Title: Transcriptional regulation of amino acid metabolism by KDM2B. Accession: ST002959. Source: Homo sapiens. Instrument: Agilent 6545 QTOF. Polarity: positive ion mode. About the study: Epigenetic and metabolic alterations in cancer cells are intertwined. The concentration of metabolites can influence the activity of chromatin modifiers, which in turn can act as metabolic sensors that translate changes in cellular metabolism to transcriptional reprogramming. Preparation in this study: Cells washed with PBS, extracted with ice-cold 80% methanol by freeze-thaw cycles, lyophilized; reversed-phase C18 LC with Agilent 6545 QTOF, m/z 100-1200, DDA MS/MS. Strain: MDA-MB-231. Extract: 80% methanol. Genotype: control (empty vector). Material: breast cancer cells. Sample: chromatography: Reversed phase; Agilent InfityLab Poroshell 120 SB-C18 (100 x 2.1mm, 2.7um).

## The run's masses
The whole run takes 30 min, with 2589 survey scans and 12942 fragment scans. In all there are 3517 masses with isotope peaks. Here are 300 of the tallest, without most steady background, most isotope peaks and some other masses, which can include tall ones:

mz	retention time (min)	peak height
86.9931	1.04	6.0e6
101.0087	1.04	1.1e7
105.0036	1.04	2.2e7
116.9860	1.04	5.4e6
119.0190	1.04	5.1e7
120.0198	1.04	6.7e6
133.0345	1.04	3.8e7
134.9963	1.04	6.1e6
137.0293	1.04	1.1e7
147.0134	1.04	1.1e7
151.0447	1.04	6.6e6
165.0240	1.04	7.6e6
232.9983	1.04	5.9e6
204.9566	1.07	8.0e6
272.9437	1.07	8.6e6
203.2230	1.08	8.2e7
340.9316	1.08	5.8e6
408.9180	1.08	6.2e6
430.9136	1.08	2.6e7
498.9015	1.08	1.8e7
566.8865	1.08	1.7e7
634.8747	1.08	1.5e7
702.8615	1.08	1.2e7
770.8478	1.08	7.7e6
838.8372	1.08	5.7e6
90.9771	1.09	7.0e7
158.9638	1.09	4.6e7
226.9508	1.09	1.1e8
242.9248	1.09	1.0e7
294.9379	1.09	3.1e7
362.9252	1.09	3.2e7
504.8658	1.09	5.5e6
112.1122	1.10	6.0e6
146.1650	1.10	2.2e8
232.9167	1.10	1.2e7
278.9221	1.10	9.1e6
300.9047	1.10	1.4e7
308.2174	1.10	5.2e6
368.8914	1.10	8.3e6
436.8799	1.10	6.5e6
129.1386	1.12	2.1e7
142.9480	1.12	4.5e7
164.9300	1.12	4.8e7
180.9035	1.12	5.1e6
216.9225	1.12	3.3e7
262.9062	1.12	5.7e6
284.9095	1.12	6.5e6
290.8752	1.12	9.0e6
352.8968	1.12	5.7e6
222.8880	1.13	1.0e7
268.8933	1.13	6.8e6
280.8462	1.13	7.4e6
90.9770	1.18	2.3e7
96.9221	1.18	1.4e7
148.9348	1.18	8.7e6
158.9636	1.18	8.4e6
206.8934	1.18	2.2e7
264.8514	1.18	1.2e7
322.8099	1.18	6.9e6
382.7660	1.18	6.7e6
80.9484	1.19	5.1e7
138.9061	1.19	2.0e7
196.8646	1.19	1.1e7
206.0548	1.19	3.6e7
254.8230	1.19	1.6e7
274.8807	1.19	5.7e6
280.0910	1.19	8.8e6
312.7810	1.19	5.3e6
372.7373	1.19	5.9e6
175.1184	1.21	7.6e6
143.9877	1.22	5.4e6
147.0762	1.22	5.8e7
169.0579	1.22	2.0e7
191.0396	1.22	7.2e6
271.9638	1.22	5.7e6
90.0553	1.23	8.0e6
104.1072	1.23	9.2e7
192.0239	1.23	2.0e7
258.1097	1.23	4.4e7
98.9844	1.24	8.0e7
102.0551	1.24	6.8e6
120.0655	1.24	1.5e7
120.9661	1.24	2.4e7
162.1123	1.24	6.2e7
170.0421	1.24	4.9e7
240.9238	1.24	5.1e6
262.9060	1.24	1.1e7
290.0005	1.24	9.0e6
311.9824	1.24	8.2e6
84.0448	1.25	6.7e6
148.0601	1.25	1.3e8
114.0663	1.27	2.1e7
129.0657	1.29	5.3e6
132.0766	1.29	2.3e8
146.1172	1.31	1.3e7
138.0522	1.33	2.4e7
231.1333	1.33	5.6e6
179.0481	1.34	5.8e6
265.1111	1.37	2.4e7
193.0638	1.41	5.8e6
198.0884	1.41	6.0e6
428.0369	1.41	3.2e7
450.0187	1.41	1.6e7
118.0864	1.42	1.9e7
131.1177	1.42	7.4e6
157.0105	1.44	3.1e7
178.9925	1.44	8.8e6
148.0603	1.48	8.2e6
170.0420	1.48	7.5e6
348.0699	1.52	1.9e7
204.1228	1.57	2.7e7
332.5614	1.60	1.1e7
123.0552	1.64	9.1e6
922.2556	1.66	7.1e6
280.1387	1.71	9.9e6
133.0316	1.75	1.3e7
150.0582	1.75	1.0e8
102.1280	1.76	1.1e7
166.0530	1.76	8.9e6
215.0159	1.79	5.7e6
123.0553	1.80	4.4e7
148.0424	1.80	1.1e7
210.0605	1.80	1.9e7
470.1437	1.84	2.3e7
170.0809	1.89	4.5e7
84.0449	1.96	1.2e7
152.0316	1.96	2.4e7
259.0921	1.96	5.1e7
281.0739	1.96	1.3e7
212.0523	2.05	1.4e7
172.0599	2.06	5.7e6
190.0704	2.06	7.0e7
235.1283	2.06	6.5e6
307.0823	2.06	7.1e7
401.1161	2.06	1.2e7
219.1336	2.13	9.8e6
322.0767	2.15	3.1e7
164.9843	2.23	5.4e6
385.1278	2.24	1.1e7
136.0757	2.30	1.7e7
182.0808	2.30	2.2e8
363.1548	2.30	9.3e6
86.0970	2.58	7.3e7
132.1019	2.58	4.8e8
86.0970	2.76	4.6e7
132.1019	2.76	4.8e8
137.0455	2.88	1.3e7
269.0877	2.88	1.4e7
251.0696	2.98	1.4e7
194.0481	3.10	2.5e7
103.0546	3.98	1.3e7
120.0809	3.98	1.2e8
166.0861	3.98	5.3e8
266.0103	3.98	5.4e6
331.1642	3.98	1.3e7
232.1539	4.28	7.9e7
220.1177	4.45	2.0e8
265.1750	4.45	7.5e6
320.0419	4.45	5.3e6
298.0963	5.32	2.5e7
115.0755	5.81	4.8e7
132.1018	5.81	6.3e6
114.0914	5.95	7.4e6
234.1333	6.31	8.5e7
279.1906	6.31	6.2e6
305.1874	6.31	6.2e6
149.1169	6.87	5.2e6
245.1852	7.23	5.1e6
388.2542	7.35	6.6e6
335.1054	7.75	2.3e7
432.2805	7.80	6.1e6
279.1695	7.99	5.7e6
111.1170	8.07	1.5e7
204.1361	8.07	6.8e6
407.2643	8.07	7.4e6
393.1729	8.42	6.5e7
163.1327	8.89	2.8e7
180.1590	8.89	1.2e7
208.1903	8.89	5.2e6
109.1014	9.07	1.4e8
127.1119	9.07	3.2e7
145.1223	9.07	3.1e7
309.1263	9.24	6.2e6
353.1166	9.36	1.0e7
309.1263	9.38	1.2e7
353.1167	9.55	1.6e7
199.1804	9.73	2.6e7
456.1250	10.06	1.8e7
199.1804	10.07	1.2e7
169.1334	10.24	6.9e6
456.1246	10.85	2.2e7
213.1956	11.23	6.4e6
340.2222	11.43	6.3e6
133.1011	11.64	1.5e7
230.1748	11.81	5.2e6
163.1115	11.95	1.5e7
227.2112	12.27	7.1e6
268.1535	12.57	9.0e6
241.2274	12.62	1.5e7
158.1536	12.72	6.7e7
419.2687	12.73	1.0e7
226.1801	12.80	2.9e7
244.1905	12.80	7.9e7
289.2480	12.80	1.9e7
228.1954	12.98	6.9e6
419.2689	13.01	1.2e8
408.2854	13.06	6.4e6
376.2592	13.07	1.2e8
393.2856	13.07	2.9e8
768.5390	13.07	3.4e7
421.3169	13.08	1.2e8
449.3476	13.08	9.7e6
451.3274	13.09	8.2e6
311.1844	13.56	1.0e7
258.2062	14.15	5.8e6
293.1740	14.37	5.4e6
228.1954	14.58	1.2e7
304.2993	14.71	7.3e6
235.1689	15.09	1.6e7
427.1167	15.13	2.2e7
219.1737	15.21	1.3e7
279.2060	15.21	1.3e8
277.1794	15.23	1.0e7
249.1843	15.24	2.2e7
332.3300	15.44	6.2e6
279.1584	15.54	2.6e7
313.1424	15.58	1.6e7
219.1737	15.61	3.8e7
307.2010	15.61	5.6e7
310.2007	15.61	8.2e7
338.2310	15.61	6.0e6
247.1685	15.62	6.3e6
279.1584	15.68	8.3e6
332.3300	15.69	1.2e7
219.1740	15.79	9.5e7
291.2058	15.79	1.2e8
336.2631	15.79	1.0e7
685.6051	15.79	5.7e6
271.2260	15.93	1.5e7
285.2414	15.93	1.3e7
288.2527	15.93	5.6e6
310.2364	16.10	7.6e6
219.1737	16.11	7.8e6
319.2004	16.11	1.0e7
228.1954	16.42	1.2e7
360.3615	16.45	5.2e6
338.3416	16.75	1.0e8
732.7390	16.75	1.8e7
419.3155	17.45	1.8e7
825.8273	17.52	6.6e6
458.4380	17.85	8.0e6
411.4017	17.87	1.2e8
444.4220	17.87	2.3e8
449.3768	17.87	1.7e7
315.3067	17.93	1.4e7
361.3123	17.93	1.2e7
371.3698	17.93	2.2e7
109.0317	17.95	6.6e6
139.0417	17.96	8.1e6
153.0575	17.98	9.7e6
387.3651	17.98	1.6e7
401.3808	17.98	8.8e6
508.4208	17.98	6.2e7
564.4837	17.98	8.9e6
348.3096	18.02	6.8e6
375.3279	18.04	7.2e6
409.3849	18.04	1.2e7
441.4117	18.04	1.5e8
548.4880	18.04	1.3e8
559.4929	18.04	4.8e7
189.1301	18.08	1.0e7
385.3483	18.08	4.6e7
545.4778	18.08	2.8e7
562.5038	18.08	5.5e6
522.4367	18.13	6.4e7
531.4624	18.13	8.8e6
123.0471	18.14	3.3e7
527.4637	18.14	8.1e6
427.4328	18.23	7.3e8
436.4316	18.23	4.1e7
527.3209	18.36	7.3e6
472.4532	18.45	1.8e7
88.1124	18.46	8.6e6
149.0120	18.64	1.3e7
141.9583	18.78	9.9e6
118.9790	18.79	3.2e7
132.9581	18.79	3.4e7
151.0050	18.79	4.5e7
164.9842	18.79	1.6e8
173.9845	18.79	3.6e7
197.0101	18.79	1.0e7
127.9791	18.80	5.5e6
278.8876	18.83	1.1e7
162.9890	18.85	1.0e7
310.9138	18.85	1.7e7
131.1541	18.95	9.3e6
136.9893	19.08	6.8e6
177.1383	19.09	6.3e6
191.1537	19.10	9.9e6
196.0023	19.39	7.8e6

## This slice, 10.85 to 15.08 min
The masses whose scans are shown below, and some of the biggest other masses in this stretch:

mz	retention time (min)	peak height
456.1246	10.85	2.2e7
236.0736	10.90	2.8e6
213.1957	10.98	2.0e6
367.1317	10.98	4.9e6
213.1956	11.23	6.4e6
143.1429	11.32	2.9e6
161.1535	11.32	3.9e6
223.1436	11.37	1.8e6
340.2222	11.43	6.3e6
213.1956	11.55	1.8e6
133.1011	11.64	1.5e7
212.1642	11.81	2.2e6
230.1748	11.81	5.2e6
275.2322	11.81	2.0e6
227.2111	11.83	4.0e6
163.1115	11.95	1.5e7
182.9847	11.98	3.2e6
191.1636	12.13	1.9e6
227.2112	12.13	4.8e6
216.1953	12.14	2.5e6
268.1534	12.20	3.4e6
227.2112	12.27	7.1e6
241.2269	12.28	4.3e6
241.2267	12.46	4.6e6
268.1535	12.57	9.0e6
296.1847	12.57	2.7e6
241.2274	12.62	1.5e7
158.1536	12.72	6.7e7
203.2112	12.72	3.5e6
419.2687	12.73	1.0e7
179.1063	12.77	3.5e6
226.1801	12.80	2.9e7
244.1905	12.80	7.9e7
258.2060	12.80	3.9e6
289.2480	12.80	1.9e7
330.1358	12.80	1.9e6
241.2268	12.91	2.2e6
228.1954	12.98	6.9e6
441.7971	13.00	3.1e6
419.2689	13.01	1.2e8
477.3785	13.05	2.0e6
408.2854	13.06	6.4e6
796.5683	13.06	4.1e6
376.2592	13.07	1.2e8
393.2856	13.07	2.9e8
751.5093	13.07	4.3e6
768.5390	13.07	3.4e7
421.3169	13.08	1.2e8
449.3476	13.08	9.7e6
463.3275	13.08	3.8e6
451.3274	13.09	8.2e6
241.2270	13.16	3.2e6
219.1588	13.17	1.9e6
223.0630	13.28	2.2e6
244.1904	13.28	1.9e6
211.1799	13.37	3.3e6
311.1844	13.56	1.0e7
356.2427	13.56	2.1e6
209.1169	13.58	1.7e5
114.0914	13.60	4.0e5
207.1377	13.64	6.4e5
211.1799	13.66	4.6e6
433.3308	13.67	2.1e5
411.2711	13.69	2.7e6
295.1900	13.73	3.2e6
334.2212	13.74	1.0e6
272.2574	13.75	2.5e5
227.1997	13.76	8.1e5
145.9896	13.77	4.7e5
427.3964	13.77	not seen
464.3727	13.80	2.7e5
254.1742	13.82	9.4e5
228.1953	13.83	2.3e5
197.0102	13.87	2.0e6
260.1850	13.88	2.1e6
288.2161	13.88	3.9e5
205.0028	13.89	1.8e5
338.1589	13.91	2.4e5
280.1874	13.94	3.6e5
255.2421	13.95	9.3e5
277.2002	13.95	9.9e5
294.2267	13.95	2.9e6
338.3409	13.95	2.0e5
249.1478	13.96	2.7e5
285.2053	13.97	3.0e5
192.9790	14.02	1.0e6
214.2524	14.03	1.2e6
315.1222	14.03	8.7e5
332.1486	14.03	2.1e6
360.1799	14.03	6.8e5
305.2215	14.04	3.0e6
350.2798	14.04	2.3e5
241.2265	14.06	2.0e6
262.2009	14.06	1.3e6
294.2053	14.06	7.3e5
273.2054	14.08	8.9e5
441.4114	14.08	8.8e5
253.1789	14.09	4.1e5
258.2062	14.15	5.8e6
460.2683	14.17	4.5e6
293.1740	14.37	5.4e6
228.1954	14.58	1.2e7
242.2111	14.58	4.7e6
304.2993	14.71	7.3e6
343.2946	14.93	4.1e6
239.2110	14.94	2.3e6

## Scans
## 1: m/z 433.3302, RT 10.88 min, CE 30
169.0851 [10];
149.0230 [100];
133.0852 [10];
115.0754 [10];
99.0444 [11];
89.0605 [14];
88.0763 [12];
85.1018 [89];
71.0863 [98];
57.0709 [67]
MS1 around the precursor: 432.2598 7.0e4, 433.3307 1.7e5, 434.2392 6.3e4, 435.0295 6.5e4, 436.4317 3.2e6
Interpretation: Ion formula probably C27H45O4+. The call may need more than this one scan. (p = 0.79).
Fragment ions:
  149.0230: C8H5O3+
  115.0754: C6H11O2+
  99.0444: C5H7O2+
  85.1018: C6H13+
  71.0863: C5H11+
  57.0709: C4H9+

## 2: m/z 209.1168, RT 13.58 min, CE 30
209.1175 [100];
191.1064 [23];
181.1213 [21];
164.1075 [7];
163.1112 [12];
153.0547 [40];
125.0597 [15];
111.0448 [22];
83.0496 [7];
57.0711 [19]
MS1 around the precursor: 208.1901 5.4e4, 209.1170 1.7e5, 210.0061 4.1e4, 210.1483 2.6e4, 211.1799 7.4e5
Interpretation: The ion is C12H17O3+. (p = 1.00).
Fragment ions:
  209.1175: C12H17O3+ precursor
  153.0547: C8H9O3+ (loss of C4H8)
  125.0597: C7H9O2+ (loss of C5H8O)
  111.0448: C6H7O2+ (loss of C6H10O)
  83.0496: C5H7O+
  57.0711: C4H9+

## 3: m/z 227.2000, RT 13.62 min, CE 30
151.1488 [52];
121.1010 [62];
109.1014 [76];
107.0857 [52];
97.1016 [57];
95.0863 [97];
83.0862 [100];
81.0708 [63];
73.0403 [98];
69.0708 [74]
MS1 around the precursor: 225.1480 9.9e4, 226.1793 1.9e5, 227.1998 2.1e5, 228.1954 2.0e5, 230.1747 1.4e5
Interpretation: C14H27O2+; most likely C14H26O2 as [M+H]+. No structure assigned. (p = 0.93).
Fragment ions:
  151.1488: C11H19+ (loss of C3H8O2)
  121.1010: C9H13+
  109.1014: C8H13+
  107.0857: C8H11+
  97.1016: C7H13+
  95.0863: C7H11+
  83.0862: C6H11+
  81.0708: C6H9+
  69.0708: C5H9+

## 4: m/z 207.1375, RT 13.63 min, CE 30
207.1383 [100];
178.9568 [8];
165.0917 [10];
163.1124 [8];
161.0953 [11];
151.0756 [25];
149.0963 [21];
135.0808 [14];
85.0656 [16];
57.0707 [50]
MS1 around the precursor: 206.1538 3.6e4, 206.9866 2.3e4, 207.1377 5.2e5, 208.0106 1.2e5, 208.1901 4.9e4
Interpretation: C13H19O2+; most likely C13H18O2 as [M+H]+. No structure assigned. (p = 0.91).
Fragment ions:
  207.1383: C13H19O2+ precursor
  165.0917: C10H13O2+ (loss of C3H6)
  163.1124: C11H15O+ (loss of C2H4O)
  151.0756: C9H11O2+ (loss of C4H8)
  149.0963: C10H13O+ (loss of C3H6O)
  135.0808: C9H11O+ (loss of C4H8O)
  85.0656: C5H9O+
  57.0707: C4H9+

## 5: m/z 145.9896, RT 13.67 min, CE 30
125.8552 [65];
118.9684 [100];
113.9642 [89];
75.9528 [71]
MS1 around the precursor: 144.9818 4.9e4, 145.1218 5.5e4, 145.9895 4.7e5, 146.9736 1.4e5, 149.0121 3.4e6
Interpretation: Likely inorganic or metal-containing ion. (p = 0.65)

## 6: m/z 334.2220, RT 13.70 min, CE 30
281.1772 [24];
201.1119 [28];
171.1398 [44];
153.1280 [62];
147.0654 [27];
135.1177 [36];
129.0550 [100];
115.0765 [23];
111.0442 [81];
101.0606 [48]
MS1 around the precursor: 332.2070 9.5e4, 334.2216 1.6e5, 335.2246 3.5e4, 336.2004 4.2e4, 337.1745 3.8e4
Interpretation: C16H32NO6+; most likely C16H28O6 as [M+NH4]+. No structure assigned. (p = 0.98).
Possible structures for C16H28O6 [M+NH4]+ (probability):
  O=C(O)CCCCCCCCCOC(=O)CCCCC(=O)O (in silico), p=0.13
  not listed, p=0.87
Fragment ions:
  153.1280: C10H17O+
  147.0654: C6H11O4+
  135.1177: C10H15+
  129.0550: C6H9O3+
  115.0765: C6H11O2+
  111.0442: C6H7O2+
  101.0606: C5H9O2+

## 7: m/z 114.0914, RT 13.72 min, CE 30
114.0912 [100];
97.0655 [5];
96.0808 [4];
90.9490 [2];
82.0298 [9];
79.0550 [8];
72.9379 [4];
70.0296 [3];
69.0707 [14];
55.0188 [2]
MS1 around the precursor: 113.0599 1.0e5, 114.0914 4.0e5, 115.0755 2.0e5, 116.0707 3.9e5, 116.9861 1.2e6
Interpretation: Likely Caprolactam, OC1=NCCCCC1 (C6H11NO, [M+H]+). (p = 0.75).
Possible structures for C6H11NO [M+H]+ (probability):
  Caprolactam, OC1=NCCCCC1, p=0.75
  not listed, p=0.25
Fragment ions:
  114.0912: C6H12NO+ precursor
  97.0655: C6H9O+ (loss of NH3)
  96.0808: C6H10N+ (loss of H2O)
  79.0550: C6H7+ (loss of H2O + NH3)
  70.0296: C3H4NO+ (loss of C3H8)
  69.0707: C5H9+ (loss of CH3NO)
  55.0188: C3H3O+ (loss of C3H9N)

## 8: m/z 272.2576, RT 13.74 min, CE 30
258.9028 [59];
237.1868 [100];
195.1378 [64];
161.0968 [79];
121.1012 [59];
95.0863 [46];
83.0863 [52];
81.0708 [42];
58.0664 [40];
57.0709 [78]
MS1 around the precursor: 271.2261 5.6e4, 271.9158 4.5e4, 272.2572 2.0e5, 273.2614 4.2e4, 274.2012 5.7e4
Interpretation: The ion is C16H34NO2+.

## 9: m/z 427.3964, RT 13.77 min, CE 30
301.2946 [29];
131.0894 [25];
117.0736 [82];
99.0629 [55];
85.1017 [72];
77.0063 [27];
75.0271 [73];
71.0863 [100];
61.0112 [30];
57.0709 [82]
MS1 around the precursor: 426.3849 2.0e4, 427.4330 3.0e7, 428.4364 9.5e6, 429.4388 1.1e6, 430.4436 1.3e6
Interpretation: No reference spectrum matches. No formula scored well. Low-mass fragments fit 85.1017 C6H13+, 71.0863 C5H11+.

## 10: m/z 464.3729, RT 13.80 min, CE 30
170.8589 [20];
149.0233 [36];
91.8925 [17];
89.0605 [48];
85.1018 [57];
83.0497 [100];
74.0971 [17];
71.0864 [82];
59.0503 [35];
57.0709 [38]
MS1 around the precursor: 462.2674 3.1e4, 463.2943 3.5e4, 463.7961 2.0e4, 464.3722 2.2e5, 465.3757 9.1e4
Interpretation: Ion formula probably C28H50NO4+. (p = 0.52).
Fragment ions:
  149.0233: C8H5O3+
  85.1018: C6H13+
  83.0497: C5H7O+
  71.0864: C5H11+
  59.0503: C3H7O+
  57.0709: C4H9+

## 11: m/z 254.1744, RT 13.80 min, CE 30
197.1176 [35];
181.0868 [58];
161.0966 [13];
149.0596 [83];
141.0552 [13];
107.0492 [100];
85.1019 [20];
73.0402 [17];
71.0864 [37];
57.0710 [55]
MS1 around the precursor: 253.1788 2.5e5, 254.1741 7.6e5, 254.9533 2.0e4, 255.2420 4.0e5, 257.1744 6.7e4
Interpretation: C14H24NO3+; most likely C14H20O3 as [M+NH4]+. No structure assigned. (p = 0.95).
Possible structures for C14H20O3 [M+NH4]+ (probability):
  methyl 3-[4-[(2-methylpropan-2-yl)oxy]phenyl]propanoate, COC(=O)CCc1ccc(OC(C)(C)C)cc1, p=0.29
  not listed, p=0.71
Fragment ions:
  197.1176: C11H17O3+ (loss of C3H7N)
  181.0868: C10H13O3+ (loss of C4H11N)
  161.0966: C11H13O+
  141.0552: C7H9O3+
  107.0492: C7H7O+
  85.1019: C6H13+
  71.0864: C5H11+
  57.0710: C4H9+

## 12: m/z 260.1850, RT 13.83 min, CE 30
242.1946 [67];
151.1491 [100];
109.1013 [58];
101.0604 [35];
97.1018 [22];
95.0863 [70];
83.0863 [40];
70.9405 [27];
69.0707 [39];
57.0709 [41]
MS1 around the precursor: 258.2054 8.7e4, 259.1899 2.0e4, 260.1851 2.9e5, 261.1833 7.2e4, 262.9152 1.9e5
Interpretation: The ion is C13H26NO4+. (p = 1.00).
Fragment ions:
  151.1491: C11H19+
  109.1013: C8H13+
  101.0604: C5H9O2+
  97.1018: C7H13+
  95.0863: C7H11+
  83.0863: C6H11+
  69.0707: C5H9+
  57.0709: C4H9+

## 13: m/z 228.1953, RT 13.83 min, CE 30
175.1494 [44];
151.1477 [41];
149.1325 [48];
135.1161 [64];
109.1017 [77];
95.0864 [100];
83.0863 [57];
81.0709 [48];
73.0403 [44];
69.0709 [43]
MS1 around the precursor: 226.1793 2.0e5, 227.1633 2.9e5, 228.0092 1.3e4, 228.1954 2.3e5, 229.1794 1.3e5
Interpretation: C13H26NO2+; most likely C13H22O2 as [M+NH4]+. No structure assigned. (p = 0.98).
Fragment ions:
  175.1494: C13H19+ (loss of 2 H2O + NH3)
  149.1325: C11H17+
  109.1017: C8H13+
  95.0864: C7H11+
  83.0863: C6H11+
  81.0709: C6H9+
  69.0709: C5H9+

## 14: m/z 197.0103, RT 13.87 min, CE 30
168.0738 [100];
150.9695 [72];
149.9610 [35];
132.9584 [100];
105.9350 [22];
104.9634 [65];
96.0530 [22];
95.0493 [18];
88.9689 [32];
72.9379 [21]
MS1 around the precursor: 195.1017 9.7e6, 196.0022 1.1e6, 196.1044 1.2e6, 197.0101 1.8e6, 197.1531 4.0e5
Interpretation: Likely inorganic or metal-containing ion. (p = 0.80)

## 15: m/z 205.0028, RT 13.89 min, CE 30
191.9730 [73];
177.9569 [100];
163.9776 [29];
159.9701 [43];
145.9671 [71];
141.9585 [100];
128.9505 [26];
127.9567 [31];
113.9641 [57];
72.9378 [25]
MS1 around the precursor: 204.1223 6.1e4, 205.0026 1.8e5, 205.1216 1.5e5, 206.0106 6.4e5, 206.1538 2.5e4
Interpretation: Likely inorganic or metal-containing ion. (p = 0.80)

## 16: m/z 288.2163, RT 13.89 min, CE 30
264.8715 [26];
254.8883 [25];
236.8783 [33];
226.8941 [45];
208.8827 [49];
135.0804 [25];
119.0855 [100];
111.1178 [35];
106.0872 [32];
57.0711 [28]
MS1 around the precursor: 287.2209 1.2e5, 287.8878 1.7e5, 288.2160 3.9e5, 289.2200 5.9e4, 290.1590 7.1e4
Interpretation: Ion formula probably C15H30NO4+. (p = 0.81).
Fragment ions:
  135.0804: C9H11O+
  119.0855: C9H11+
  111.1178: C8H15+
  57.0711: C4H9+

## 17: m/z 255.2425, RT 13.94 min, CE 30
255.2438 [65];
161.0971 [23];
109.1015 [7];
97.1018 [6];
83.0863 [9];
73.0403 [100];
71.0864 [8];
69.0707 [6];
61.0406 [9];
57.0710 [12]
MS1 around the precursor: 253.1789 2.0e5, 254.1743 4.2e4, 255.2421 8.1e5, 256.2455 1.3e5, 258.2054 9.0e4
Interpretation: Ion formula probably C15H31N2O+. The call may need more than this one scan. (p = 0.76).
Fragment ions:
  255.2438: C15H31N2O+ precursor
  109.1015: C8H13+
  97.1018: C7H13+
  83.0863: C6H11+
  73.0403: C2H5N2O+
  71.0864: C5H11+
  69.0707: C5H9+
  57.0710: C4H9+

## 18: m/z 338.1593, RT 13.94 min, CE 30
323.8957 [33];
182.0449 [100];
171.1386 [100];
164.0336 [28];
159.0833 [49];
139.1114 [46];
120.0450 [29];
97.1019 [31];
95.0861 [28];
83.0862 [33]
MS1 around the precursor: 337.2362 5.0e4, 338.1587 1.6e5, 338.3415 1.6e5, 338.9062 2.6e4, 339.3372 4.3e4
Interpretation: Ion formula probably C17H24NO6+. (p = 0.63) The spectrum may be mixed.
Fragment ions:
  182.0449: C8H8NO4+
  171.1386: C10H19O2+
  139.1114: C9H15O+
  120.0450: C7H6NO+
  97.1019: C7H13+
  95.0861: C7H11+
  83.0862: C6H11+

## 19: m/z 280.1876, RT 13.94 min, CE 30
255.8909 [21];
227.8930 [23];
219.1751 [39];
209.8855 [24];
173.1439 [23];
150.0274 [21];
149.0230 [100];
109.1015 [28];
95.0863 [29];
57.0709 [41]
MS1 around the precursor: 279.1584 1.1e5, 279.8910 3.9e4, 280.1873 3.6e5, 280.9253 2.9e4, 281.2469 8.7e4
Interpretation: The ion is C14H27NNaO3+. This ion alone may not settle the call.

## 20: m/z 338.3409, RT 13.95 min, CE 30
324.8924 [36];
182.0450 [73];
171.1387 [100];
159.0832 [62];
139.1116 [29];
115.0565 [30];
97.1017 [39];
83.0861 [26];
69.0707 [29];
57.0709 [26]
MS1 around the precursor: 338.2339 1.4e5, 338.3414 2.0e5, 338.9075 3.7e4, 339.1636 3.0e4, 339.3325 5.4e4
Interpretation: The ion is C22H44NO+. Much of the strong signal is not assigned to this ion.

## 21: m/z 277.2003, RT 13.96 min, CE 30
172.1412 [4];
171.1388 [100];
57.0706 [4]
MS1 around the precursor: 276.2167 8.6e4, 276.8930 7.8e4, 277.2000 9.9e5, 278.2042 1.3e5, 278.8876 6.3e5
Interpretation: C14H29O5+; most likely C14H28O5 as [M+H]+. No structure assigned. (p = 1.00). Class: Fatty Acyls.
Possible structures for C14H28O5 [M+H]+ (probability):
  2-[2-(2-hydroxyethoxy)ethoxy]ethyl octanoate, CCCCCCCC(=O)OCCOCCOCCO, p=0.46
  not listed, p=0.54
Fragment ions:
  171.1388: C10H19O2+

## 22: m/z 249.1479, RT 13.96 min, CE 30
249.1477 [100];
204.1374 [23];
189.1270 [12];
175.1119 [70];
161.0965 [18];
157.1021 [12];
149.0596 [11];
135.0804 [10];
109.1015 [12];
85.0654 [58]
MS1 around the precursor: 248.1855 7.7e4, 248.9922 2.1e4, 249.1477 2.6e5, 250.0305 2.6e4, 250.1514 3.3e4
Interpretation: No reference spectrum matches. No formula scored well. Precursor loses C2H4O2 to 189.1270. Low-mass fragments fit 157.1021 C12H13+, 109.1015 C8H13+, 85.0654 C5H9O+.

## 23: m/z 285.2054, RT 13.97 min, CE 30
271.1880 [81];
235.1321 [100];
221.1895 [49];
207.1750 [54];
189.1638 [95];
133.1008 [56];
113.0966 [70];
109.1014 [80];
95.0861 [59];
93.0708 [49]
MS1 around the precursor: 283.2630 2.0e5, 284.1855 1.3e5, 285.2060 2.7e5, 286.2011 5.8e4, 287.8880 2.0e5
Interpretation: C16H29O4+; most likely C16H28O4 as [M+H]+. No structure assigned. (p = 0.76).
Fragment ions:
  207.1750: C14H23O+ (loss of C2H6O3)
  189.1638: C14H21+
  133.1008: C10H13+
  113.0966: C7H13O+
  109.1014: C8H13+
  95.0861: C7H11+
  93.0708: C7H9+

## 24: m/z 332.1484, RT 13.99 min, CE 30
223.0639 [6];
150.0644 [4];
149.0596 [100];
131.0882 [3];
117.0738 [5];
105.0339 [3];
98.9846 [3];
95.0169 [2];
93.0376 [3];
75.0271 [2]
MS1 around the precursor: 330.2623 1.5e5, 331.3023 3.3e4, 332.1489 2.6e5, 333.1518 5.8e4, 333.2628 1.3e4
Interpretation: C18H22NO5+; most likely C18H18O5 as [M+NH4]+. No structure assigned. A better scan would help confirm this. (p = 0.72).
Fragment ions:
  149.0596: C9H9O2+

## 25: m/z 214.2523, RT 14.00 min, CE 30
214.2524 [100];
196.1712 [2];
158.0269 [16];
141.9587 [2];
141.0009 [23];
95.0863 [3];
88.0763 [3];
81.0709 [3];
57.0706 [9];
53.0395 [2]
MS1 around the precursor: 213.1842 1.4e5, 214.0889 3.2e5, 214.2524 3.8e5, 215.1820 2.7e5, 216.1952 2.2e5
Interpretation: Ion formula probably C14H32N+.

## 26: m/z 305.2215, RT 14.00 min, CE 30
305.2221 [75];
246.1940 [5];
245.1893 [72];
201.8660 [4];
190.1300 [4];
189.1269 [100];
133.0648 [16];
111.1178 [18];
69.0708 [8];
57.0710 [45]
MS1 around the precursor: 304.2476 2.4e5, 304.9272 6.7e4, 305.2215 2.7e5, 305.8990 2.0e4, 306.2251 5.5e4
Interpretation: The ion is C18H29N2O2+. This ion alone may not settle the call.

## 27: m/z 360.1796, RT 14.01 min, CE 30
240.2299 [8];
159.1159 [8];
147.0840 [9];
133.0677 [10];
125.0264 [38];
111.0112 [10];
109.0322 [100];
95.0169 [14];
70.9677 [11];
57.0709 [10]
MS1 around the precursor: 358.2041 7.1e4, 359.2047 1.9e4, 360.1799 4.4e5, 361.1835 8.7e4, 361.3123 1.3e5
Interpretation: Ion formula probably C20H26NO5+. A better scan would help confirm this. Much of the strong signal is not assigned to this ion.

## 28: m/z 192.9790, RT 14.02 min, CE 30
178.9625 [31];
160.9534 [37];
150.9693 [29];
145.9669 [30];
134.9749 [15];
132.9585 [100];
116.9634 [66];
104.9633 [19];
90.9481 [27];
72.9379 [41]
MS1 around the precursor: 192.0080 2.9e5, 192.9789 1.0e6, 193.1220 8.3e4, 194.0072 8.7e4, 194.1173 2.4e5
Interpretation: Likely inorganic or metal-containing ion. (p = 0.80)

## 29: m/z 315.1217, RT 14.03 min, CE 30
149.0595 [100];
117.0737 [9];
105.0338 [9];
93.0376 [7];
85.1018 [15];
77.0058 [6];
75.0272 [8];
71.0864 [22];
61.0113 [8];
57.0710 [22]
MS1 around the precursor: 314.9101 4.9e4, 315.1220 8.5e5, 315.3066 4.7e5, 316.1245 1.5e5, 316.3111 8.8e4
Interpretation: Likely Diethylene glycol dibenzoate, O=C(OCCOCCOC(=O)c1ccccc1)c1ccccc1 or a close isomer (C18H18O5, [M+H]+). (p = 0.81).
Possible structures for C18H18O5 [M+H]+ (probability):
  Diethylene glycol dibenzoate, O=C(OCCOCCOC(=O)c1ccccc1)c1ccccc1, p=0.47
  not listed, p=0.53
Fragment ions:
  149.0595: C9H9O2+
  105.0338: C7H5O+
  85.1018: C6H13+
  71.0864: C5H11+
  57.0710: C4H9+

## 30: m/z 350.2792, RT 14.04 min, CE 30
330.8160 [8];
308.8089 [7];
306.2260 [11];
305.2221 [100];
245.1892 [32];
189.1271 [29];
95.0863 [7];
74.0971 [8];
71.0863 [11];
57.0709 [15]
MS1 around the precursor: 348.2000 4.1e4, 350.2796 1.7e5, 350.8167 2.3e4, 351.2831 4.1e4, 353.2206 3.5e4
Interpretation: Ion formula probably C20H36N3O2+.

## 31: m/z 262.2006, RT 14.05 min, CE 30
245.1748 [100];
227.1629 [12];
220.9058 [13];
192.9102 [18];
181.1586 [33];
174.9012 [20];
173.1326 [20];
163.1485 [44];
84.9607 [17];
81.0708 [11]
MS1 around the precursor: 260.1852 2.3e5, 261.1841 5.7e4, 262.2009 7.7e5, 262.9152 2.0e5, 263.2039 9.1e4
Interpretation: Tentatively Brassylic acid, O=C(O)CCCCCCCCCCCC(=O)O or a related isomer (C13H24O4, [M+NH4]+). (p = 0.64). Class: Fatty Acyls.
Fragment ions:
  245.1748: C13H25O4+ (loss of NH3)
  181.1586: C12H21O+
  173.1326: C13H17+
  163.1485: C12H19+
  81.0708: C6H9+

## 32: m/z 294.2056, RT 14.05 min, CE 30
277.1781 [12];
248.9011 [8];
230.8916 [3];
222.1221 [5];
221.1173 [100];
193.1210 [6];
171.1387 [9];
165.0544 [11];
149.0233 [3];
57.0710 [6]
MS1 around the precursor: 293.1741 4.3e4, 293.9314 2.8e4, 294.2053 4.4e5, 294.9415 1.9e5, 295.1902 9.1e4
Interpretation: The ion is C17H28NO3+. This ion alone may not settle the call. (p = 0.93).
Fragment ions:
  221.1173: C13H17O3+ (loss of C4H11N)
  171.1387: C10H19O2+
  165.0544: C9H9O3+
  57.0710: C4H9+

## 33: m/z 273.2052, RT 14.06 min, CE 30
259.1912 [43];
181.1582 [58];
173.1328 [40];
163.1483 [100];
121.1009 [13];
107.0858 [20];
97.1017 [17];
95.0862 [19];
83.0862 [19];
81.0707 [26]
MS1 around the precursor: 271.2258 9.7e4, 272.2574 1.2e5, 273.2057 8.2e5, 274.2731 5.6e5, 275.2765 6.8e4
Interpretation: C15H29O4+; most likely C15H28O4 as [M+H]+. No structure assigned. (p = 0.98). Class: Fatty Acyls.
Possible structures for C15H28O4 [M+H]+ (probability):
  Dimethyl brassylate, COC(=O)CCCCCCCCCCCC(=O)OC, p=0.15
  not listed, p=0.85
Fragment ions:
  259.1912: C14H27O4+ (loss of CH2)
  173.1328: C13H17+
  163.1483: C12H19+
  121.1009: C9H13+
  107.0858: C8H11+
  97.1017: C7H13+
  95.0862: C7H11+
  83.0862: C6H11+
  81.0707: C6H9+

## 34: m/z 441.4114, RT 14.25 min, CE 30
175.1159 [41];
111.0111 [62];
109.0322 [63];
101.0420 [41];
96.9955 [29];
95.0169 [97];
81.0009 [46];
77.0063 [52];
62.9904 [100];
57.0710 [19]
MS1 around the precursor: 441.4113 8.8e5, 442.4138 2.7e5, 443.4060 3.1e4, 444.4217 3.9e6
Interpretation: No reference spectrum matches. No formula scored well.

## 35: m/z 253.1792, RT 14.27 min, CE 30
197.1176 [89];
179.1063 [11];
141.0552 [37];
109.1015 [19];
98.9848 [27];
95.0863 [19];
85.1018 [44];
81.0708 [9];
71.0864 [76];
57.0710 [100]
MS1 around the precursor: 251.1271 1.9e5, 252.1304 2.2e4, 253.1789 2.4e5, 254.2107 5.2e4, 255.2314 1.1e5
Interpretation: C15H25O3+; most likely C15H24O3 as [M+H]+. No structure assigned. (p = 0.78).
Fragment ions:
  197.1176: C11H17O3+ (loss of C4H8)
  141.0552: C7H9O3+
  109.1015: C8H13+
  95.0863: C7H11+
  85.1018: C6H13+
  81.0708: C6H9+
  71.0864: C5H11+
  57.0710: C4H9+

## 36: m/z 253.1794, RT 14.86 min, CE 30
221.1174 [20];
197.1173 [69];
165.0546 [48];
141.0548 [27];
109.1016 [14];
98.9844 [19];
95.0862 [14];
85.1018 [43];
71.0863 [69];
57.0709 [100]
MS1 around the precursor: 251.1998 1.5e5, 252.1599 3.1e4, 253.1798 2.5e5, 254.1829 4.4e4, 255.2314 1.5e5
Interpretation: C15H25O3+; most likely C15H24O3 as [M+H]+. No structure assigned. (p = 0.76).
Fragment ions:
  197.1173: C11H17O3+ (loss of C4H8)
  141.0548: C7H9O3+
  109.1016: C8H13+
  95.0862: C7H11+
  85.1018: C6H13+
  71.0863: C5H11+
  57.0709: C4H9+

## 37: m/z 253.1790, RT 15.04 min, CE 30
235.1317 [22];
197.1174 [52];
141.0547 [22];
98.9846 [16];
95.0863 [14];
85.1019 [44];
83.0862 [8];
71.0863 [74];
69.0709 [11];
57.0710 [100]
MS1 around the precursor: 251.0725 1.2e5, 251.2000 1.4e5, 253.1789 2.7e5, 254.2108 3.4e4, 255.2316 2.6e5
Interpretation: C15H25O3+; most likely C15H24O3 as [M+H]+. No structure assigned. (p = 0.78).
Fragment ions:
  197.1174: C11H17O3+ (loss of C4H8)
  141.0547: C7H9O3+
  95.0863: C7H11+
  85.1019: C6H13+
  83.0862: C6H11+
  71.0863: C5H11+
  69.0709: C5H9+
  57.0710: C4H9+

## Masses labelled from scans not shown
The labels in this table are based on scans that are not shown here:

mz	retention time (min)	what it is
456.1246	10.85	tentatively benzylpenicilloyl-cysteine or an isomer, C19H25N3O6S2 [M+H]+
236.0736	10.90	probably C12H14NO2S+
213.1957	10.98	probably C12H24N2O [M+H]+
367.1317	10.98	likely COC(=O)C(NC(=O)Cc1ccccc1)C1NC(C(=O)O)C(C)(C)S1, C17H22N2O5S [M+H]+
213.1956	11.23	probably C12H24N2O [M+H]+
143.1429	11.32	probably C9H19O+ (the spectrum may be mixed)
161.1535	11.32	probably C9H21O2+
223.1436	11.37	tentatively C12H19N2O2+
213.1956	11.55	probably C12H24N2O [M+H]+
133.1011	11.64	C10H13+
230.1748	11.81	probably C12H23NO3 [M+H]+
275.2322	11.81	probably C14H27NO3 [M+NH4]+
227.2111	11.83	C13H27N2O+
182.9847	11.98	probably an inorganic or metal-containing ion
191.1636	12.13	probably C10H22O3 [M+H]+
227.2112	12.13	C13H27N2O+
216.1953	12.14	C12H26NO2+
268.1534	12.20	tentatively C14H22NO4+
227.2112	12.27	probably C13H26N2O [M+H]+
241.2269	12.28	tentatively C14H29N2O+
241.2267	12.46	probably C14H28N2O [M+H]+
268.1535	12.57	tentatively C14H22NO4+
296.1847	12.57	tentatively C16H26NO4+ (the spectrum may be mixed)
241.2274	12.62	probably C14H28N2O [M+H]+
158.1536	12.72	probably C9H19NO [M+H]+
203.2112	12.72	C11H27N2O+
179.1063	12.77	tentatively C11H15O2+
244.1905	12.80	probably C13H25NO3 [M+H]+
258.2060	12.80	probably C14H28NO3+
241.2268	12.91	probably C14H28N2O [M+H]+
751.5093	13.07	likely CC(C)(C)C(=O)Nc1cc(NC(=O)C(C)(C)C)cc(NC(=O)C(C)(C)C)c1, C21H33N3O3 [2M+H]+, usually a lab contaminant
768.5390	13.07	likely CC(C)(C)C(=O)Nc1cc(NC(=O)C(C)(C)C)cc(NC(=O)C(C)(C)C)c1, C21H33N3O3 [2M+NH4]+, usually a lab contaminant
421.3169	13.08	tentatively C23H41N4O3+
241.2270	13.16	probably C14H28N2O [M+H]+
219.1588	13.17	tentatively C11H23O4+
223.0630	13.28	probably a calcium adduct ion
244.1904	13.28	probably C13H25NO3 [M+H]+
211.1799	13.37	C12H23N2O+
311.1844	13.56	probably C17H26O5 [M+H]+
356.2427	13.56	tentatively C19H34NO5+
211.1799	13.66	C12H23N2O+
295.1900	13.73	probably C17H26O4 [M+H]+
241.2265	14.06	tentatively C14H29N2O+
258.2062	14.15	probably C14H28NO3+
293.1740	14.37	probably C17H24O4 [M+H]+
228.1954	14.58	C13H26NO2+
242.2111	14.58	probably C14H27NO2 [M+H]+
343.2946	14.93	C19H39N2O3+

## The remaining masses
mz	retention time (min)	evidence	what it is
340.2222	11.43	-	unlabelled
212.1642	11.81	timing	probably [M+H-H2O]+ of the molecule that gives 230.1748 (C12H23NO3)
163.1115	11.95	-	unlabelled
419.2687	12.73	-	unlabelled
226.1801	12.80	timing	probably [M+H-H2O]+ of the molecule that gives 244.1905 (C13H25NO3)
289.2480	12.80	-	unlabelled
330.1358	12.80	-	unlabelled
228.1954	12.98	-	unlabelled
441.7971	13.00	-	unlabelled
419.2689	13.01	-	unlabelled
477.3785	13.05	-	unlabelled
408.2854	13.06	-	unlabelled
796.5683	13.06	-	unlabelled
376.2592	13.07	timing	probably [M+H]+ of the molecule that gives 768.5390 (C21H33N3O3), usually a lab contaminant
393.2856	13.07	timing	probably [M+NH4]+ of the molecule that gives 768.5390 (C21H33N3O3), usually a lab contaminant
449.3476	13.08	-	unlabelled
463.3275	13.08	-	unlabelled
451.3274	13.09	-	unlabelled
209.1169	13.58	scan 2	C12H17O3+
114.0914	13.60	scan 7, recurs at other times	likely Caprolactam, C6H11NO [M+H]+, usually a lab contaminant (perhaps background, or a peak's tail)
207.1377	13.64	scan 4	probably C13H18O2 [M+H]+
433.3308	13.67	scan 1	tentatively C27H45O4+
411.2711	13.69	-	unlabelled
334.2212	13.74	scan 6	probably C16H28O6 [M+NH4]+
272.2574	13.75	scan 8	probably C16H34NO2+
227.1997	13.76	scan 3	probably C14H26O2 [M+H]+
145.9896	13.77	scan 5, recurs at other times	probably an inorganic or metal-containing ion (perhaps background, or a peak's tail)
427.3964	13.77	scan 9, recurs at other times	unlabelled (perhaps background, or a peak's tail)
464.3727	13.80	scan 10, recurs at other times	tentatively C28H50NO4+ (perhaps background, or a peak's tail)
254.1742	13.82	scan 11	probably C14H20O3 [M+NH4]+
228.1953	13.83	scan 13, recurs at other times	probably C13H22O2 [M+NH4]+ (perhaps background, or a peak's tail)
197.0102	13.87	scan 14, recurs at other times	probably an inorganic or metal-containing ion (perhaps background, or a peak's tail)
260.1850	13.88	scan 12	C13H26NO4+
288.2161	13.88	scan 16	tentatively C15H30NO4+
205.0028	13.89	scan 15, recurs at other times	probably an inorganic or metal-containing ion (perhaps background, or a peak's tail)
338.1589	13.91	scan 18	tentatively C17H24NO6+ (the spectrum may be mixed)
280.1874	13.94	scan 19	probably C14H27NNaO3+
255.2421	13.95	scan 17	tentatively C15H31N2O+
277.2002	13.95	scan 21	probably C14H28O5 [M+H]+
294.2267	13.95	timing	probably [M+NH4]+ of the molecule that gives 277.2002 (C14H28O5)
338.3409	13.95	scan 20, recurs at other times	probably C22H44NO+ (the spectrum may be mixed) (perhaps background, or a peak's tail)
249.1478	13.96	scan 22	unlabelled
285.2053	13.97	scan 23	probably C16H28O4 [M+H]+
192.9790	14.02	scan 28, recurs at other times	probably an inorganic or metal-containing ion (perhaps background, or a peak's tail)
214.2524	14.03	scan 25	tentatively C14H32N+
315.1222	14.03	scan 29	likely Diethylene glycol dibenzoate or an isomer, C18H18O5 [M+H]+, usually a lab contaminant
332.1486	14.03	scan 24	probably C18H18O5 [M+NH4]+
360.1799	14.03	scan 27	tentatively C20H26NO5+ (the spectrum may be mixed)
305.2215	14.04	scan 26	probably C18H29N2O2+
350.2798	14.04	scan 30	tentatively C20H36N3O2+
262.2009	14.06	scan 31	tentatively Brassylic acid or an isomer, C13H24O4 [M+NH4]+, usually a lab contaminant
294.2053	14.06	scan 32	probably C17H28NO3+
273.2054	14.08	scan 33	probably C15H28O4 [M+H]+
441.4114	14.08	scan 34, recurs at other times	unlabelled (perhaps background, or a peak's tail)
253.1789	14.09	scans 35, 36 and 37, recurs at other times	probably C15H24O3 [M+H]+ (perhaps background, or a peak's tail)
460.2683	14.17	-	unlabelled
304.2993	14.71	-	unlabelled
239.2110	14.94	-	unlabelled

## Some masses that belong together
- At 11.81 min, 2 masses probably come from one molecule, C12H23NO3: 230.1748 [M+H]+ and 212.1642 [M+H-H2O]+.
- At 12.80 min, 2 masses probably come from one molecule, C13H25NO3: 244.1905 [M+H]+ and 226.1801 [M+H-H2O]+.
- At 13.07 min, 3 masses probably come from one molecule, likely CC(C)(C)C(=O)Nc1cc(NC(=O)C(C)(C)C)cc(NC(=O)C(C)(C)C)c1 (C21H33N3O3), usually a lab contaminant: 768.5390 [2M+NH4]+, 376.2592 [M+H]+ and 393.2856 [M+NH4]+.
- At 13.95 min, 2 masses probably come from one molecule, C14H28O5: 277.2002 [M+H]+ and 294.2267 [M+NH4]+.